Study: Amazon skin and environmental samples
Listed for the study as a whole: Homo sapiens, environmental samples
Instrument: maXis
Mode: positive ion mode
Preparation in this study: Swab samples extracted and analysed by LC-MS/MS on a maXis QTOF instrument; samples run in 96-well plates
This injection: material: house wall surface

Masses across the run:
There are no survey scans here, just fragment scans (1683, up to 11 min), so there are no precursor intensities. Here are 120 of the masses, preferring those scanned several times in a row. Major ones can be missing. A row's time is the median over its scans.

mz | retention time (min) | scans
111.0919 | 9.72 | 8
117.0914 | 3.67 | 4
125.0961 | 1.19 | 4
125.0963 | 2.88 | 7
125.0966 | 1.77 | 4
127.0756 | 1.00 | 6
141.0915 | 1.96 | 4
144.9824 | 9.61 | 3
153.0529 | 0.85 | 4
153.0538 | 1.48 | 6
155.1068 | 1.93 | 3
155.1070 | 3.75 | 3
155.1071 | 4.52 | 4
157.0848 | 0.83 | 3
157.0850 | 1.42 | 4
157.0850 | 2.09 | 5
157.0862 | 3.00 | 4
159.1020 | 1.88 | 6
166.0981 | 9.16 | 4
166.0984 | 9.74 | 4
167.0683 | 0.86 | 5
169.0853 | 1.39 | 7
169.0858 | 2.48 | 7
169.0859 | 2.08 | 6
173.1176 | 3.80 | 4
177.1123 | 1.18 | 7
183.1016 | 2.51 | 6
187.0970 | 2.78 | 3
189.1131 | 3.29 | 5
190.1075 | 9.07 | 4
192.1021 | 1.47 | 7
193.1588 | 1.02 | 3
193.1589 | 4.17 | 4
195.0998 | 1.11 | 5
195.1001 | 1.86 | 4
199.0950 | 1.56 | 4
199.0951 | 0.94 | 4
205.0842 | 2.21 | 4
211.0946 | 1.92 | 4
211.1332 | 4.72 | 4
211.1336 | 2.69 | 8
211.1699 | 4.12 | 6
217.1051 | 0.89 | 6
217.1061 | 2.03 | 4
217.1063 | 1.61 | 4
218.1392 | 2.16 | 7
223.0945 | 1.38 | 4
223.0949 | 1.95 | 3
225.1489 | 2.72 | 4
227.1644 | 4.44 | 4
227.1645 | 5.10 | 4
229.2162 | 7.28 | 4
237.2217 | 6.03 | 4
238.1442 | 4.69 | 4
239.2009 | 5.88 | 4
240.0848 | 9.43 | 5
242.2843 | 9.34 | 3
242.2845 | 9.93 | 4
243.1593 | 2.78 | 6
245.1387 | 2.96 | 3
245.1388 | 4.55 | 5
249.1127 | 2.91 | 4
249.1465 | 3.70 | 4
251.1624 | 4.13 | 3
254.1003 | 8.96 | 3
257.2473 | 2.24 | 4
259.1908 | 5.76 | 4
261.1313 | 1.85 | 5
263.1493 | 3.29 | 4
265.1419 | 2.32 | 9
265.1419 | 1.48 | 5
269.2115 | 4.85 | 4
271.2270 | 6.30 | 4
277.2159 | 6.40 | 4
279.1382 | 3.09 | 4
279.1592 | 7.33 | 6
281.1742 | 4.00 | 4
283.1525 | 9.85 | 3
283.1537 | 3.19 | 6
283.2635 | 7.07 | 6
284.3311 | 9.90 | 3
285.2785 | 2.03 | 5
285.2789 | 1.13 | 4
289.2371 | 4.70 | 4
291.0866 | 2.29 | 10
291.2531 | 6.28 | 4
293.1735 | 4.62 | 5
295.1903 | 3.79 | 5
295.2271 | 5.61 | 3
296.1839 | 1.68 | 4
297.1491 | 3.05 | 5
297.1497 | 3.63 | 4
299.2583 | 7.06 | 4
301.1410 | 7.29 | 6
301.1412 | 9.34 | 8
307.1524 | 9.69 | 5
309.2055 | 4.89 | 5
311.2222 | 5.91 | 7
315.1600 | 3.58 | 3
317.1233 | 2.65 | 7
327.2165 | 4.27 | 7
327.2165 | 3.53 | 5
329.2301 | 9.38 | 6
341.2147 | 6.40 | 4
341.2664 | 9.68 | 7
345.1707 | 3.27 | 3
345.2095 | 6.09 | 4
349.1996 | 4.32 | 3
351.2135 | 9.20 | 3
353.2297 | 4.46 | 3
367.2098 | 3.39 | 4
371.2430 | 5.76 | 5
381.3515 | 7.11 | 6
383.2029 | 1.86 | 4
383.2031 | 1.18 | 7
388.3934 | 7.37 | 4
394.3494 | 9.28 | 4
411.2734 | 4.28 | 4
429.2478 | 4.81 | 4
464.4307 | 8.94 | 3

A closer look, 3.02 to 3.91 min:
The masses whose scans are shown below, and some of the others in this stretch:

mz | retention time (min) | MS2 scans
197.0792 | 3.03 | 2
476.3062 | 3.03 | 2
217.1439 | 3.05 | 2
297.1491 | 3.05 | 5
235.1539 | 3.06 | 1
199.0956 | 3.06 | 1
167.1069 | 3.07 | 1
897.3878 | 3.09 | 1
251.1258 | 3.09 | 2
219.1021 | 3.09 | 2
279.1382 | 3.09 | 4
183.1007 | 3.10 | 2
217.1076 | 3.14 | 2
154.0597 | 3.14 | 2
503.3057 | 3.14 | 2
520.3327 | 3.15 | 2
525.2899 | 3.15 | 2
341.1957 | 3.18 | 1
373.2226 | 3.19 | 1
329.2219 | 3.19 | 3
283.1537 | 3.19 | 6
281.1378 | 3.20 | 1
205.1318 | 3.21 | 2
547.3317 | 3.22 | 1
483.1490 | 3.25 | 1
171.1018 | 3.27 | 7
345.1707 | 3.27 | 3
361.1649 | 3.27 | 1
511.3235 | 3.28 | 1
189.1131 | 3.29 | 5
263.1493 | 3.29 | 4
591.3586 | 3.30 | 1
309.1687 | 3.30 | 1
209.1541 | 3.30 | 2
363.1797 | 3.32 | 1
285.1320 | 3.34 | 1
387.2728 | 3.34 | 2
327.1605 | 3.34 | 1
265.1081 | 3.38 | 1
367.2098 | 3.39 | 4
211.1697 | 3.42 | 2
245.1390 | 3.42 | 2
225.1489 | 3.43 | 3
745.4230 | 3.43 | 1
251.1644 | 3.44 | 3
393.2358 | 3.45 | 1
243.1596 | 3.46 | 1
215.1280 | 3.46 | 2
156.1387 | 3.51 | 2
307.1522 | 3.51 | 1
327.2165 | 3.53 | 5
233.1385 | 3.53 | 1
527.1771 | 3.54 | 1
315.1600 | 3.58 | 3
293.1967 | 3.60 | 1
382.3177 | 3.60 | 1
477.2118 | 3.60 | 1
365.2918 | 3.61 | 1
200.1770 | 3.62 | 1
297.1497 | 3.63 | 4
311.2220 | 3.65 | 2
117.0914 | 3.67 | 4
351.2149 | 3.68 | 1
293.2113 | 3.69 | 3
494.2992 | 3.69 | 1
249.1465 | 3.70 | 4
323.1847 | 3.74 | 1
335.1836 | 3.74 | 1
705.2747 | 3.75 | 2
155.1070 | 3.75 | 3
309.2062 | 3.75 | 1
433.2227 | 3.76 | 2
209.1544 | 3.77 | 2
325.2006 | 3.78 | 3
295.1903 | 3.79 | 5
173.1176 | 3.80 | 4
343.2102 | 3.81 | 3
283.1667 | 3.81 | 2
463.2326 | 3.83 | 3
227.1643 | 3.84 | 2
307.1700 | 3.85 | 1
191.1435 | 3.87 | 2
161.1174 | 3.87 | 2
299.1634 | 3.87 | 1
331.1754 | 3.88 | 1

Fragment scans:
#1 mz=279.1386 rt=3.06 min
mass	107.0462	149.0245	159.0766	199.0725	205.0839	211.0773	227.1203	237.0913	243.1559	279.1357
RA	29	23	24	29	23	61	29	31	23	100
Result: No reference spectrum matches. No confident formula. Precursor loses C3H6 to 237.0913.

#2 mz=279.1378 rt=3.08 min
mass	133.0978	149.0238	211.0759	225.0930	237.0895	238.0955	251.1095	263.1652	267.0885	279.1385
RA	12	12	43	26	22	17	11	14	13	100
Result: Tentative composition C19H19O2+.

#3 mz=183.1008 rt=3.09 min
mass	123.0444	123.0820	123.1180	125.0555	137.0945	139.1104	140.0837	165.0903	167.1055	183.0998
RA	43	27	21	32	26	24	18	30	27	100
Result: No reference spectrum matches. No confident formula. Precursor loses H2O to 165.0903, CO2 to 139.1104, CH2O2 to 137.0945. Fragments with one fitting formula: 123.0444 C7H7O2+.

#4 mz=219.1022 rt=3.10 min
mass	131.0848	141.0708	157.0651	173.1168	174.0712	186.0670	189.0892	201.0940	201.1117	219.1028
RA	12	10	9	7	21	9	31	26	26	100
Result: Ion formula C13H15O3+; adduct and structure open.

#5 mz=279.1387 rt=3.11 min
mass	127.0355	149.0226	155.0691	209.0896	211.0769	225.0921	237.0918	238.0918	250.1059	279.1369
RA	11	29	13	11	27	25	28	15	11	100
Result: Tentative composition C19H19O2+. A better scan would help confirm this.

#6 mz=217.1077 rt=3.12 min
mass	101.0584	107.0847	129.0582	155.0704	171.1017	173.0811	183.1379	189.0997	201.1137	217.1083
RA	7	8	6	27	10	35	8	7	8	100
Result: Tentative composition C10H17O5+.

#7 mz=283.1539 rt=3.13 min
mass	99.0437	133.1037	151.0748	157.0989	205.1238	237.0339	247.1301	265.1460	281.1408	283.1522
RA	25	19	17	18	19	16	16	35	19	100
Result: Ion formula C15H23O5+; adduct and structure open. A better scan would help confirm this.

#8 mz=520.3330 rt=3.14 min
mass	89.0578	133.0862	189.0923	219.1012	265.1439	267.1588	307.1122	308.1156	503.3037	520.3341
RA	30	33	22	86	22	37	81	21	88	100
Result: Tentative composition C22H50NO12+. This ion alone may not settle the call.
Peaks: 133.0862 C6H13O3+; 189.0923 C12H13O2+; 219.1012 C13H15O3+; 265.1439 C15H21O4+; 267.1588 C15H23O4+; 503.3037 C22H47O12+; 520.3341 precursor

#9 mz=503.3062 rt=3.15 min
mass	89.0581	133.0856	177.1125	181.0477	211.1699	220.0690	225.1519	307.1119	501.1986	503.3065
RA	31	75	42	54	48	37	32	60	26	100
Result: Ion formula C22H47O12+; adduct and structure open. A better scan would help confirm this. Much of the strong signal is not assigned to this ion.

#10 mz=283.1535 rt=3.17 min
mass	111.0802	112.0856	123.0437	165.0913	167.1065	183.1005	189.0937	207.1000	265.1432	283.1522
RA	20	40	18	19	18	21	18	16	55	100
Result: Ion formula C15H23O5+; adduct and structure open.

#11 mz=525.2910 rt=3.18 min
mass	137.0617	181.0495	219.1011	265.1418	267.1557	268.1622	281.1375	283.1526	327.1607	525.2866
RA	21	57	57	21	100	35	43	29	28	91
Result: Tentatively undecaethylene glycol, OCCOCCOCCOCCOCCOCCOCCOCCOCCOCCOCCO (C22H46O12, [M+Na]+). This ion alone may not settle the call.
Peaks: 181.0495 C9H9O4+; 219.1011 C13H15O3+; 525.2866 precursor

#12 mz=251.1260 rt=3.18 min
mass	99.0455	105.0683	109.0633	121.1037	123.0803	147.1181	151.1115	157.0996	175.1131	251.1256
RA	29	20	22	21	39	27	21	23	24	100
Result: Tentative composition C12H20NaO4+. A better scan would help confirm this.

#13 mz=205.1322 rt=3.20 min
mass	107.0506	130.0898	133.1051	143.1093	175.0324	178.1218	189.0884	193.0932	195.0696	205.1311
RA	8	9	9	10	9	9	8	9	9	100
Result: Tentative composition C10H18N2NaO+. This ion alone may not settle the call.

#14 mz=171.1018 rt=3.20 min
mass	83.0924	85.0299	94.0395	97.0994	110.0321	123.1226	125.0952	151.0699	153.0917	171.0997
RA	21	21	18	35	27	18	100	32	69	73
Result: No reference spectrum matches. No confident formula. Precursor loses H2O to 153.0917, CH2O2 to 125.0952.

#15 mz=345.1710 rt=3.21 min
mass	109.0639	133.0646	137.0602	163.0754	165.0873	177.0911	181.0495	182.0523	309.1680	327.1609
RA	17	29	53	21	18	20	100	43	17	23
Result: Likely formula C20H24O5 ([M+H]+, ion C20H25O5+).
Possible structures for C20H24O5 [M+H]+ (probability): 3,4-Divanillyltetrahydrofuran, COc1cc(CC2COCC2Cc2ccc(O)c(OC)c2)ccc1O, p=0.13; something else, p=0.87
Peaks: 109.0639 C7H9O+; 133.0646 C9H9O+; 137.0602 C8H9O2+; 163.0754 C10H11O2+; 177.0911 C11H13O2+; 181.0495 C9H9O4+; 327.1609 C20H23O4+

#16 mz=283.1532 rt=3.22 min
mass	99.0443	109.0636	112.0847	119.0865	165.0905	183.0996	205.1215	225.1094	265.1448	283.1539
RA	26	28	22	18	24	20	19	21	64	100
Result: Tentative composition C15H23O5+.

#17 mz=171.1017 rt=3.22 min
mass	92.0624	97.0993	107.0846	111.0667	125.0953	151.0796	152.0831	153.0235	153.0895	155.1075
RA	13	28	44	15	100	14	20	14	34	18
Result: Likely formula C9H14O3 ([M+H]+, ion C9H15O3+).
Peaks: 92.0624 C7H8+•; 107.0846 C8H11+; 125.0953 C8H13O+; 152.0831 C9H12O2+•

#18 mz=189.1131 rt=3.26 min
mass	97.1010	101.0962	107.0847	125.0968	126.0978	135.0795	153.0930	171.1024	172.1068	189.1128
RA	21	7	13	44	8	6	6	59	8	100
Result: Tentative: Azelaic acid (C9H16O4, [M+H]+), C(CCCCC(=O)O)CCC(=O)O, or a close isomer.
Peaks: 97.1010 C7H13+; 101.0962 C6H13O+; 107.0847 C8H11+; 125.0968 C8H13O+; 135.0795 C9H11O+; 171.1024 C9H15O3+; 189.1128 precursor

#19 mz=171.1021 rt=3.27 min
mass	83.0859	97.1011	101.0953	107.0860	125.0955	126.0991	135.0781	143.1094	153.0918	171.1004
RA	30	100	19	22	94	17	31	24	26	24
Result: Ion formula C9H15O3+; adduct and structure open.
Possible structures for C9H14O3 [M+H]+ (probability): 3-butyl-3-methyloxolane-2,5-dione, CCCCC1(C)CC(=O)OC1=O, p=0.05; 3,3,4,4-tetramethyloxane-2,6-dione, CC1(C)CC(=O)OC(=O)C1(C)C, p=0.05; 3-methyl-3-propyloxane-2,6-dione, CCCC1(C)CCC(=O)OC1=O, p=0.03; something else, p=0.87
Peaks: 83.0859 C6H11+; 97.1011 C7H13+; 101.0953 C6H13O+; 107.0860 C8H11+; 125.0955 C8H13O+; 153.0918 C9H13O2+; 171.1004 precursor

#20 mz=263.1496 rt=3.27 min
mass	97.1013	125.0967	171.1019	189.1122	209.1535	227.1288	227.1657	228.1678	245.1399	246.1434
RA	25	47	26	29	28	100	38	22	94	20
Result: Tentatively the lipid MG 9:1;O2 (C12H22O6, [M+H]+).
Peaks: 97.1013 C7H13+; 125.0967 C8H13O+; 171.1019 C9H15O3+; 189.1122 C9H17O4+; 227.1288 C12H19O4+; 245.1399 C12H21O5+

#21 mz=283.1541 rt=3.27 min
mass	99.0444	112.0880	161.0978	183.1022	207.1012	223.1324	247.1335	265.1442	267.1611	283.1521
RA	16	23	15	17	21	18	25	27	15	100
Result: Likely formula C15H22O5 ([M+H]+, ion C15H23O5+).

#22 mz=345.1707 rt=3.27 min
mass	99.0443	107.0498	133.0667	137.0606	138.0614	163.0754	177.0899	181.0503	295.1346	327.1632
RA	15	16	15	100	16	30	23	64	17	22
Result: Likely formula C20H24O5 ([M+H]+, ion C20H25O5+).
Possible structures (probability): 3,4-Divanillyltetrahydrofuran, COc1cc(CC2COCC2Cc2ccc(O)c(OC)c2)ccc1O as [M+H]+, p=0.06; Secoisolariciresinol, COc1cc(CC(CO)C(CO)Cc2ccc(O)c(OC)c2)ccc1O as [M+H-H2O]+, p=0.04; something else, p=0.90
Peaks: 99.0443 C5H7O2+; 107.0498 C7H7O+; 137.0606 C8H9O2+; 163.0754 C10H11O2+; 177.0899 C11H13O2+; 181.0503 C9H9O4+; 295.1346 C19H19O3+

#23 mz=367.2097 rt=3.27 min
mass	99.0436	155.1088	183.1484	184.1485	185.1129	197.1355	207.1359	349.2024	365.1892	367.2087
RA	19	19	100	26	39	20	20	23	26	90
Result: Tentative composition C18H32NaO6+. The call may need more than this one scan. Much of the strong signal is not assigned to this ion.

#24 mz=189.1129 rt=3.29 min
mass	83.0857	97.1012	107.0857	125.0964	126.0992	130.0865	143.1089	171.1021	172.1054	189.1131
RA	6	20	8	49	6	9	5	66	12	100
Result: Ion formula C9H17O4+; adduct and structure open. A better scan would help confirm this.
Possible structures for C9H16O4 [M+H]+ (probability): Azelaic acid, O=C(O)CCCCCCCC(=O)O, p=0.29; something else, p=0.71
Peaks: 83.0857 C6H11+; 97.1012 C7H13+; 107.0857 C8H11+; 125.0964 C8H13O+; 171.1021 C9H15O3+; 189.1131 precursor

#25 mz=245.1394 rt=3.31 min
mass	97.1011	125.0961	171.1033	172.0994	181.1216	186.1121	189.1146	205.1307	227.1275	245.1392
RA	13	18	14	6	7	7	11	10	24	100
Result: Ion formula C12H21O5+; adduct and structure open.

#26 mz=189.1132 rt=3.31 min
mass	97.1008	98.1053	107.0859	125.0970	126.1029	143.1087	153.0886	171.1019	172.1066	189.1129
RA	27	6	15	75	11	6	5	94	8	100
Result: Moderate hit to Azelaic acid, C(CCCCC(=O)O)CCC(=O)O; C9H16O4 as [M+H]+. The formula is firmer than the structure. Shorthand FA 9:1;O2.
Peaks: 97.1008 C7H13+; 107.0859 C8H11+; 125.0970 C8H13O+; 171.1019 C9H15O3+; 189.1129 precursor

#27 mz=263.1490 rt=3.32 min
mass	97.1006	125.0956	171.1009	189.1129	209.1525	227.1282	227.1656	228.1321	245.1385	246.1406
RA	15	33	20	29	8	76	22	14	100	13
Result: Likely formula C12H22O6 ([M+H]+, ion C12H23O6+).
Peaks: 97.1006 C7H13+; 125.0956 C8H13O+; 171.1009 C9H15O3+; 189.1129 C9H17O4+; 227.1282 C12H19O4+; 245.1385 C12H21O5+

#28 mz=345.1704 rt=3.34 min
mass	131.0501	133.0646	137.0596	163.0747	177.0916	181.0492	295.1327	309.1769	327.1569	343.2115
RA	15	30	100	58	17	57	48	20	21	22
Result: Ion formula C20H25O5+; adduct and structure open.
Possible structures (probability): Secoisolariciresinol, COc1cc(CC(CO)C(CO)Cc2ccc(O)c(OC)c2)ccc1O as [M+H-H2O]+, p=0.24; 3,4-Divanillyltetrahydrofuran, COc1cc(CC2COCC2Cc2ccc(O)c(OC)c2)ccc1O as [M+H]+, p=0.09; something else, p=0.67
Peaks: 131.0501 C9H7O+; 133.0646 C9H9O+; 137.0596 C8H9O2+; 163.0747 C10H11O2+; 177.0916 C11H13O2+; 181.0492 C9H9O4+; 295.1327 C19H19O3+

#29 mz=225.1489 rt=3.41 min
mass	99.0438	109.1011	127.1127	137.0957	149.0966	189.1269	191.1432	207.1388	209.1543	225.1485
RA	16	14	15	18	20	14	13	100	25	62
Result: Ion formula C13H21O3+; adduct and structure open.
Peaks: 99.0438 C5H7O2+; 109.1011 C8H13+; 127.1127 C8H15O+; 137.0957 C9H13O+; 149.0966 C10H13O+; 189.1269 C13H17O+; 207.1388 C13H19O2+; 225.1485 precursor

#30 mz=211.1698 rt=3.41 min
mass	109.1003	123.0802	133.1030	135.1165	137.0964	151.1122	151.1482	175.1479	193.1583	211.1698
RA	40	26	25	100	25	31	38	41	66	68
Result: Ion formula C13H23O2+; adduct and structure open.
Peaks: 109.1003 C8H13+; 123.0802 C8H11O+; 135.1165 C10H15+; 137.0964 C9H13O+; 151.1122 C10H15O+; 151.1482 C11H19+; 175.1479 C13H19+; 193.1583 C13H21O+; 211.1698 precursor

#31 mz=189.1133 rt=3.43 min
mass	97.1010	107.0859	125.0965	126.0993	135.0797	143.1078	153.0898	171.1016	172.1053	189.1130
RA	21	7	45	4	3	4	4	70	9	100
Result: C9H16O4, seen as [M+H]+. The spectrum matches Azelaic acid, O=C(O)CCCCCCCC(=O)O (MSI level 2).
Peaks: 97.1010 C7H13+; 107.0859 C8H11+; 125.0965 C8H13O+; 135.0797 C9H11O+; 171.1016 C9H15O3+; 189.1130 precursor

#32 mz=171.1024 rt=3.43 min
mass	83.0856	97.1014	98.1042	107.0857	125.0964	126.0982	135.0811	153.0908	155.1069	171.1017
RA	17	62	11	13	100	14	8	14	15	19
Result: Ion formula C9H15O3+; adduct and structure open.
Peaks: 83.0856 C6H11+; 97.1014 C7H13+; 107.0857 C8H11+; 125.0964 C8H13O+; 135.0811 C9H11O+; 153.0908 C9H13O2+; 171.1017 precursor

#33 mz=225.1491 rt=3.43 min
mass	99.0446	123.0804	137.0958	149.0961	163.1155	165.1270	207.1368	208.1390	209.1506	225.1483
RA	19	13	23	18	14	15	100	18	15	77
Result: Likely formula C13H20O3 ([M+H]+, ion C13H21O3+).
Peaks: 99.0446 C5H7O2+; 123.0804 C8H11O+; 137.0958 C9H13O+; 149.0961 C10H13O+; 165.1270 C11H17O+; 207.1368 C13H19O2+; 225.1483 precursor

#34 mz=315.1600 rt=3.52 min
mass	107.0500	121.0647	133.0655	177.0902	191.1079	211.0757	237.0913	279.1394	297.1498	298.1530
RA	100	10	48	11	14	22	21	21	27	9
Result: Ion formula C19H23O4+; adduct and structure open.
Peaks: 107.0500 C7H7O+; 121.0647 C8H9O+; 133.0655 C9H9O+; 177.0902 C11H13O2+; 191.1079 C12H15O2+; 211.0757 C14H11O2+; 237.0913 C16H13O2+; 279.1394 C19H19O2+; 297.1498 C19H21O3+

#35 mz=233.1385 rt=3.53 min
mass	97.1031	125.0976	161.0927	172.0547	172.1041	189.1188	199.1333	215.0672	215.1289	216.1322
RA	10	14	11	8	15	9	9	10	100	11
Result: Ion formula C11H21O5+; adduct and structure open.
Peaks: 215.1289 C11H19O4+

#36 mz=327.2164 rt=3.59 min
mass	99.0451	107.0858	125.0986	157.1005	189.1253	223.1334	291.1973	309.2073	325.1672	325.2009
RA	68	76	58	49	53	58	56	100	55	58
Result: Tentative composition C18H31O5+.
Peaks: 99.0451 C5H7O2+; 107.0858 C8H11+; 157.1005 C12H13+; 223.1334 C13H19O3+; 291.1973 C18H27O3+; 309.2073 C18H29O4+

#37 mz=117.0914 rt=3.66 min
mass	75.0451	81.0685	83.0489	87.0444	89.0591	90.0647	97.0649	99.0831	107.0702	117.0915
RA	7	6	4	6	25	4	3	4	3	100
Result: Likely formula C6H12O2 ([M+H]+, ion C6H13O2+). Likely class: Fatty Acyls.
Possible structures for C6H12O2 [M+H]+ (probability): hexanoate, CCCCCC(=O)O, p=0.37; 4-Methylvaleric acid, CC(C)CCC(=O)O, p=0.07; 2-Methylvaleric Acid, CCCC(C)C(=O)O, p=0.04; 2,2-dimethylbutyric acid, CCC(C)(C)C(=O)O, p=0.03; 2-ethylbutyric acid, CCC(CC)C(=O)O, p=0.03; something else, p=0.46
Peaks: 75.0451 C3H7O2+; 83.0489 C5H7O+; 87.0444 C4H7O2+; 89.0591 C4H9O2+; 117.0915 precursor

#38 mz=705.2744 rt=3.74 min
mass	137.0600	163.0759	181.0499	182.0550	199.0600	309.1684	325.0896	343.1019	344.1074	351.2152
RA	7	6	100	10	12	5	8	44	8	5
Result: Likely formula C35H44O15 ([M+H]+, ion C35H45O15+).
Possible structures for C35H44O15 [M+H]+ (probability): COc1cc(CC(CO)C(CO)Cc2ccc(OC3OC(COC(=O)c4cc(OC)c(O)c(OC)c4)C(O)C(O)C3O)c(OC)c2)ccc1O (in silico), p=0.16; something else, p=0.84
Peaks: 137.0600 C8H9O2+; 163.0759 C10H11O2+; 181.0499 C9H9O4+; 199.0600 C9H11O5+; 309.1684 C17H25O5+; 343.1019 C15H19O9+; 351.2152 C20H31O5+

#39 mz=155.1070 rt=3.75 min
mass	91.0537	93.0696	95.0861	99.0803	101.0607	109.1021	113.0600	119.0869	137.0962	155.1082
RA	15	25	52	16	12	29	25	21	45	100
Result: Ion formula C9H15O2+; adduct and structure open.
Peaks: 91.0537 C7H7+; 93.0696 C7H9+; 95.0861 C7H11+; 99.0803 C6H11O+; 101.0607 C5H9O2+; 109.1021 C8H13+; 113.0600 C6H9O2+; 137.0962 C9H13O+; 155.1082 precursor

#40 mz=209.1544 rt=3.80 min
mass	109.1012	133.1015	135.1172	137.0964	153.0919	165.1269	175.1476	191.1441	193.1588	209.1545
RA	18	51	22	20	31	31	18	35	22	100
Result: Ion formula C13H21O2+; adduct and structure open.
Peaks: 109.1012 C8H13+; 133.1015 C10H13+; 135.1172 C10H15+; 137.0964 C9H13O+; 153.0919 C9H13O2+; 165.1269 C11H17O+; 191.1441 C13H19O+; 209.1545 precursor

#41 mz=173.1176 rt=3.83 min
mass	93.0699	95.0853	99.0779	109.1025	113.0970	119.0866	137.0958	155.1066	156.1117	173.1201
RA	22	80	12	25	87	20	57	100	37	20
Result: Likely formula C9H16O3 ([M+H]+, ion C9H17O3+).
Peaks: 93.0699 C7H9+; 95.0853 C7H11+; 113.0970 C7H13O+; 119.0866 C9H11+; 137.0958 C9H13O+; 155.1066 C9H15O2+

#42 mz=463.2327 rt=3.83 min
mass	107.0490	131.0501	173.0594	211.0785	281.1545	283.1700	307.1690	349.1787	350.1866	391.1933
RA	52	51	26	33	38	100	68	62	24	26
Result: Likely formula C25H34O8 ([M+H]+, ion C25H35O8+).
Possible structures for C25H34O8 [M+H]+ (probability): OCC1OC(OC(CCCCc2ccc(O)cc2)CCc2ccc(O)cc2)C(O)C(O)C1O, p=0.10; something else, p=0.90
Peaks: 107.0490 C7H7O+; 131.0501 C9H7O+; 173.0594 C11H9O2+; 281.1545 C19H21O2+; 283.1700 C19H23O2+; 349.1787 C23H25O3+; 350.1866 C23H26O3+•

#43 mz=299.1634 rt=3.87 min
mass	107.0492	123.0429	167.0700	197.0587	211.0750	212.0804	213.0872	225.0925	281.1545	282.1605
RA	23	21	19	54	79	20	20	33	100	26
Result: Tentative composition C19H23O3+.
Peaks: 107.0492 C7H7O+; 167.0700 C9H11O3+; 197.0587 C13H9O2+; 211.0750 C14H11O2+; 225.0925 C15H13O2+; 281.1545 C19H21O2+

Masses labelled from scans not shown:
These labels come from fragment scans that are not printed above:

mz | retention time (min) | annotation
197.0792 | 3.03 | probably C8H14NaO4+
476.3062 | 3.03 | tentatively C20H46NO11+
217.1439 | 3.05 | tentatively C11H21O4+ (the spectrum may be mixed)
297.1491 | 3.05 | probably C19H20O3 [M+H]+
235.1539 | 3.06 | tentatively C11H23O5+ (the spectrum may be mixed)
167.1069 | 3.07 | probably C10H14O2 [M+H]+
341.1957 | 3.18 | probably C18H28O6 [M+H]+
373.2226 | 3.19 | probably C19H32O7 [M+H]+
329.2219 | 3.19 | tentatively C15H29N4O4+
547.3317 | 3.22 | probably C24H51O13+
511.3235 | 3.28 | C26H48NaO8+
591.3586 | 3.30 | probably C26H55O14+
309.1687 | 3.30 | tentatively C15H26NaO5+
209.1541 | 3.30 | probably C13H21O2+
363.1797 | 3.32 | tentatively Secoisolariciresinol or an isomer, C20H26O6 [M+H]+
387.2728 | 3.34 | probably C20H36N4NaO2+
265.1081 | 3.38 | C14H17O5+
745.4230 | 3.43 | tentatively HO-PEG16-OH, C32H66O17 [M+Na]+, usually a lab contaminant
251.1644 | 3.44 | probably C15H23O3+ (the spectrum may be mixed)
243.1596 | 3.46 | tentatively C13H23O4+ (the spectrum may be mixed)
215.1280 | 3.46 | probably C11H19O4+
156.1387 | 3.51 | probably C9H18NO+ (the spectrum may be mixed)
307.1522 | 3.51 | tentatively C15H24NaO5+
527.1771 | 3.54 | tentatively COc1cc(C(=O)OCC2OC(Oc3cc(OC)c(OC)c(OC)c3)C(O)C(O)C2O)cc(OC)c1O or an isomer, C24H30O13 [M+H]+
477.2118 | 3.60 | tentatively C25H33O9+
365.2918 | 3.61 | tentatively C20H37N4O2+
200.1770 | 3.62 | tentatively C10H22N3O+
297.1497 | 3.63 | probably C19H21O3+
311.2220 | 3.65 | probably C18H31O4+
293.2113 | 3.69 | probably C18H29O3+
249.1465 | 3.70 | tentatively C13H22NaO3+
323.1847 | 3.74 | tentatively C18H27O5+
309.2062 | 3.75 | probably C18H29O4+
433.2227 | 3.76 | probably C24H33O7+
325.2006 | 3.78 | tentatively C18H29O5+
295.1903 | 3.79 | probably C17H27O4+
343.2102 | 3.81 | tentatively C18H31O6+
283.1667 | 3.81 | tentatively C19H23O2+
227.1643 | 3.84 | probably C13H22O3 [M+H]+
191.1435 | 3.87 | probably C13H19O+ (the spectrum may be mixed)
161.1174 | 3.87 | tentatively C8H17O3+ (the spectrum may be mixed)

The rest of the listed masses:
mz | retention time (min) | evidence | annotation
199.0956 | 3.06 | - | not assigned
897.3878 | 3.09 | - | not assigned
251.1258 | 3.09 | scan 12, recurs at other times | tentatively C12H20NaO4+ (perhaps background, or a peak's tail)
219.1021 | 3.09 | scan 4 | probably C13H15O3+
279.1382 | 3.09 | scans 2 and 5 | tentatively C19H19O2+
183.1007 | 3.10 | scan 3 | not assigned
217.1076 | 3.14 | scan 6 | tentatively C10H17O5+
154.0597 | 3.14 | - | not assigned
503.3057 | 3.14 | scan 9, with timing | probably [M+H]+ of the molecule that gives 525.2899 (tentatively undecaethylene glycol), usually a lab contaminant
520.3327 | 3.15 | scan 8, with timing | probably [M+NH4]+ of the molecule that gives 525.2899 (tentatively undecaethylene glycol), usually a lab contaminant
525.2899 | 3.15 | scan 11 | tentatively undecaethylene glycol, C22H46O12 [M+Na]+, usually a lab contaminant
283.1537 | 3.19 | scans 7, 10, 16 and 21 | probably C15H22O5 [M+H]+
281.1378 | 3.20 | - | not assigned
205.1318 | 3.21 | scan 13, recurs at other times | tentatively C10H18N2NaO+ (perhaps background, or a peak's tail)
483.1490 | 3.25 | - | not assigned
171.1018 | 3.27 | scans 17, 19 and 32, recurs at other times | probably C9H14O3 [M+H]+ (perhaps background, or a peak's tail)
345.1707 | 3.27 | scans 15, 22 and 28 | probably C20H24O5 [M+H]+
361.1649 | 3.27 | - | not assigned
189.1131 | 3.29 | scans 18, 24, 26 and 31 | putatively Azelaic acid, C9H16O4 [M+H]+
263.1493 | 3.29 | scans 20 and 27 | tentatively MG 9:1;O2, C12H22O6 [M+H]+
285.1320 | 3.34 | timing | probably [M+Na]+ of the molecule that gives 263.1493 (tentatively MG 9:1;O2)
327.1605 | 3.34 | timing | probably [M+H-2H2O]+ of the molecule that gives 363.1797 (tentatively Secoisolariciresinol or an isomer)
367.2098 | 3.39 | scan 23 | tentatively C18H32NaO6+ (the spectrum may be mixed)
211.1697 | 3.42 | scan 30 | C13H23O2+
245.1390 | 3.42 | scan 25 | probably C12H21O5+
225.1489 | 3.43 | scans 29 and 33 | probably C13H20O3 [M+H]+
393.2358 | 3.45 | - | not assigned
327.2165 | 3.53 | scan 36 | tentatively C18H31O5+
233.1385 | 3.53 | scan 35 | C11H21O5+
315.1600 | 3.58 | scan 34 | C19H23O4+
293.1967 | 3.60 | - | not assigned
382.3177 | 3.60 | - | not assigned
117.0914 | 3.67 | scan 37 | probably C6H12O2 [M+H]+
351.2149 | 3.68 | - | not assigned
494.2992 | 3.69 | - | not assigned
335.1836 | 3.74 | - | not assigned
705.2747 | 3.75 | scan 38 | probably C35H44O15 [M+H]+
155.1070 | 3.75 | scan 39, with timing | probably [M+H-H2O]+ of the molecule that gives 173.1176 (C9H16O3)
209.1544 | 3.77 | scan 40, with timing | probably [M+H-H2O]+ of the molecule that gives 227.1643 (C13H22O3)
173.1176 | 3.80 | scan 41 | probably C9H16O3 [M+H]+
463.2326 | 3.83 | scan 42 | probably C25H34O8 [M+H]+
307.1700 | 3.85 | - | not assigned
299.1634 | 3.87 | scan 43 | tentatively C19H23O3+
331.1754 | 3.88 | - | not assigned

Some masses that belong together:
- At 3.15 min, 3 masses probably come from one molecule, tentatively undecaethylene glycol (C22H46O12), usually a lab contaminant: 525.2899 [M+Na]+, 503.3057 [M+H]+ and 520.3327 [M+NH4]+.
- At 3.29 min, 2 masses probably come from one molecule, tentatively MG 9:1;O2 (C12H22O6): 263.1493 [M+H]+ and 285.1320 [M+Na]+.
- At 3.32 min, 2 masses probably come from one molecule, tentatively Secoisolariciresinol or an isomer (C20H26O6): 363.1797 [M+H]+ and 327.1605 [M+H-2H2O]+.
- At 3.80 min, 2 masses probably come from one molecule, C9H16O3: 173.1176 [M+H]+ and 155.1070 [M+H-H2O]+.
- At 3.84 min, 2 masses probably come from one molecule, C13H22O3: 227.1643 [M+H]+ and 209.1544 [M+H-H2O]+.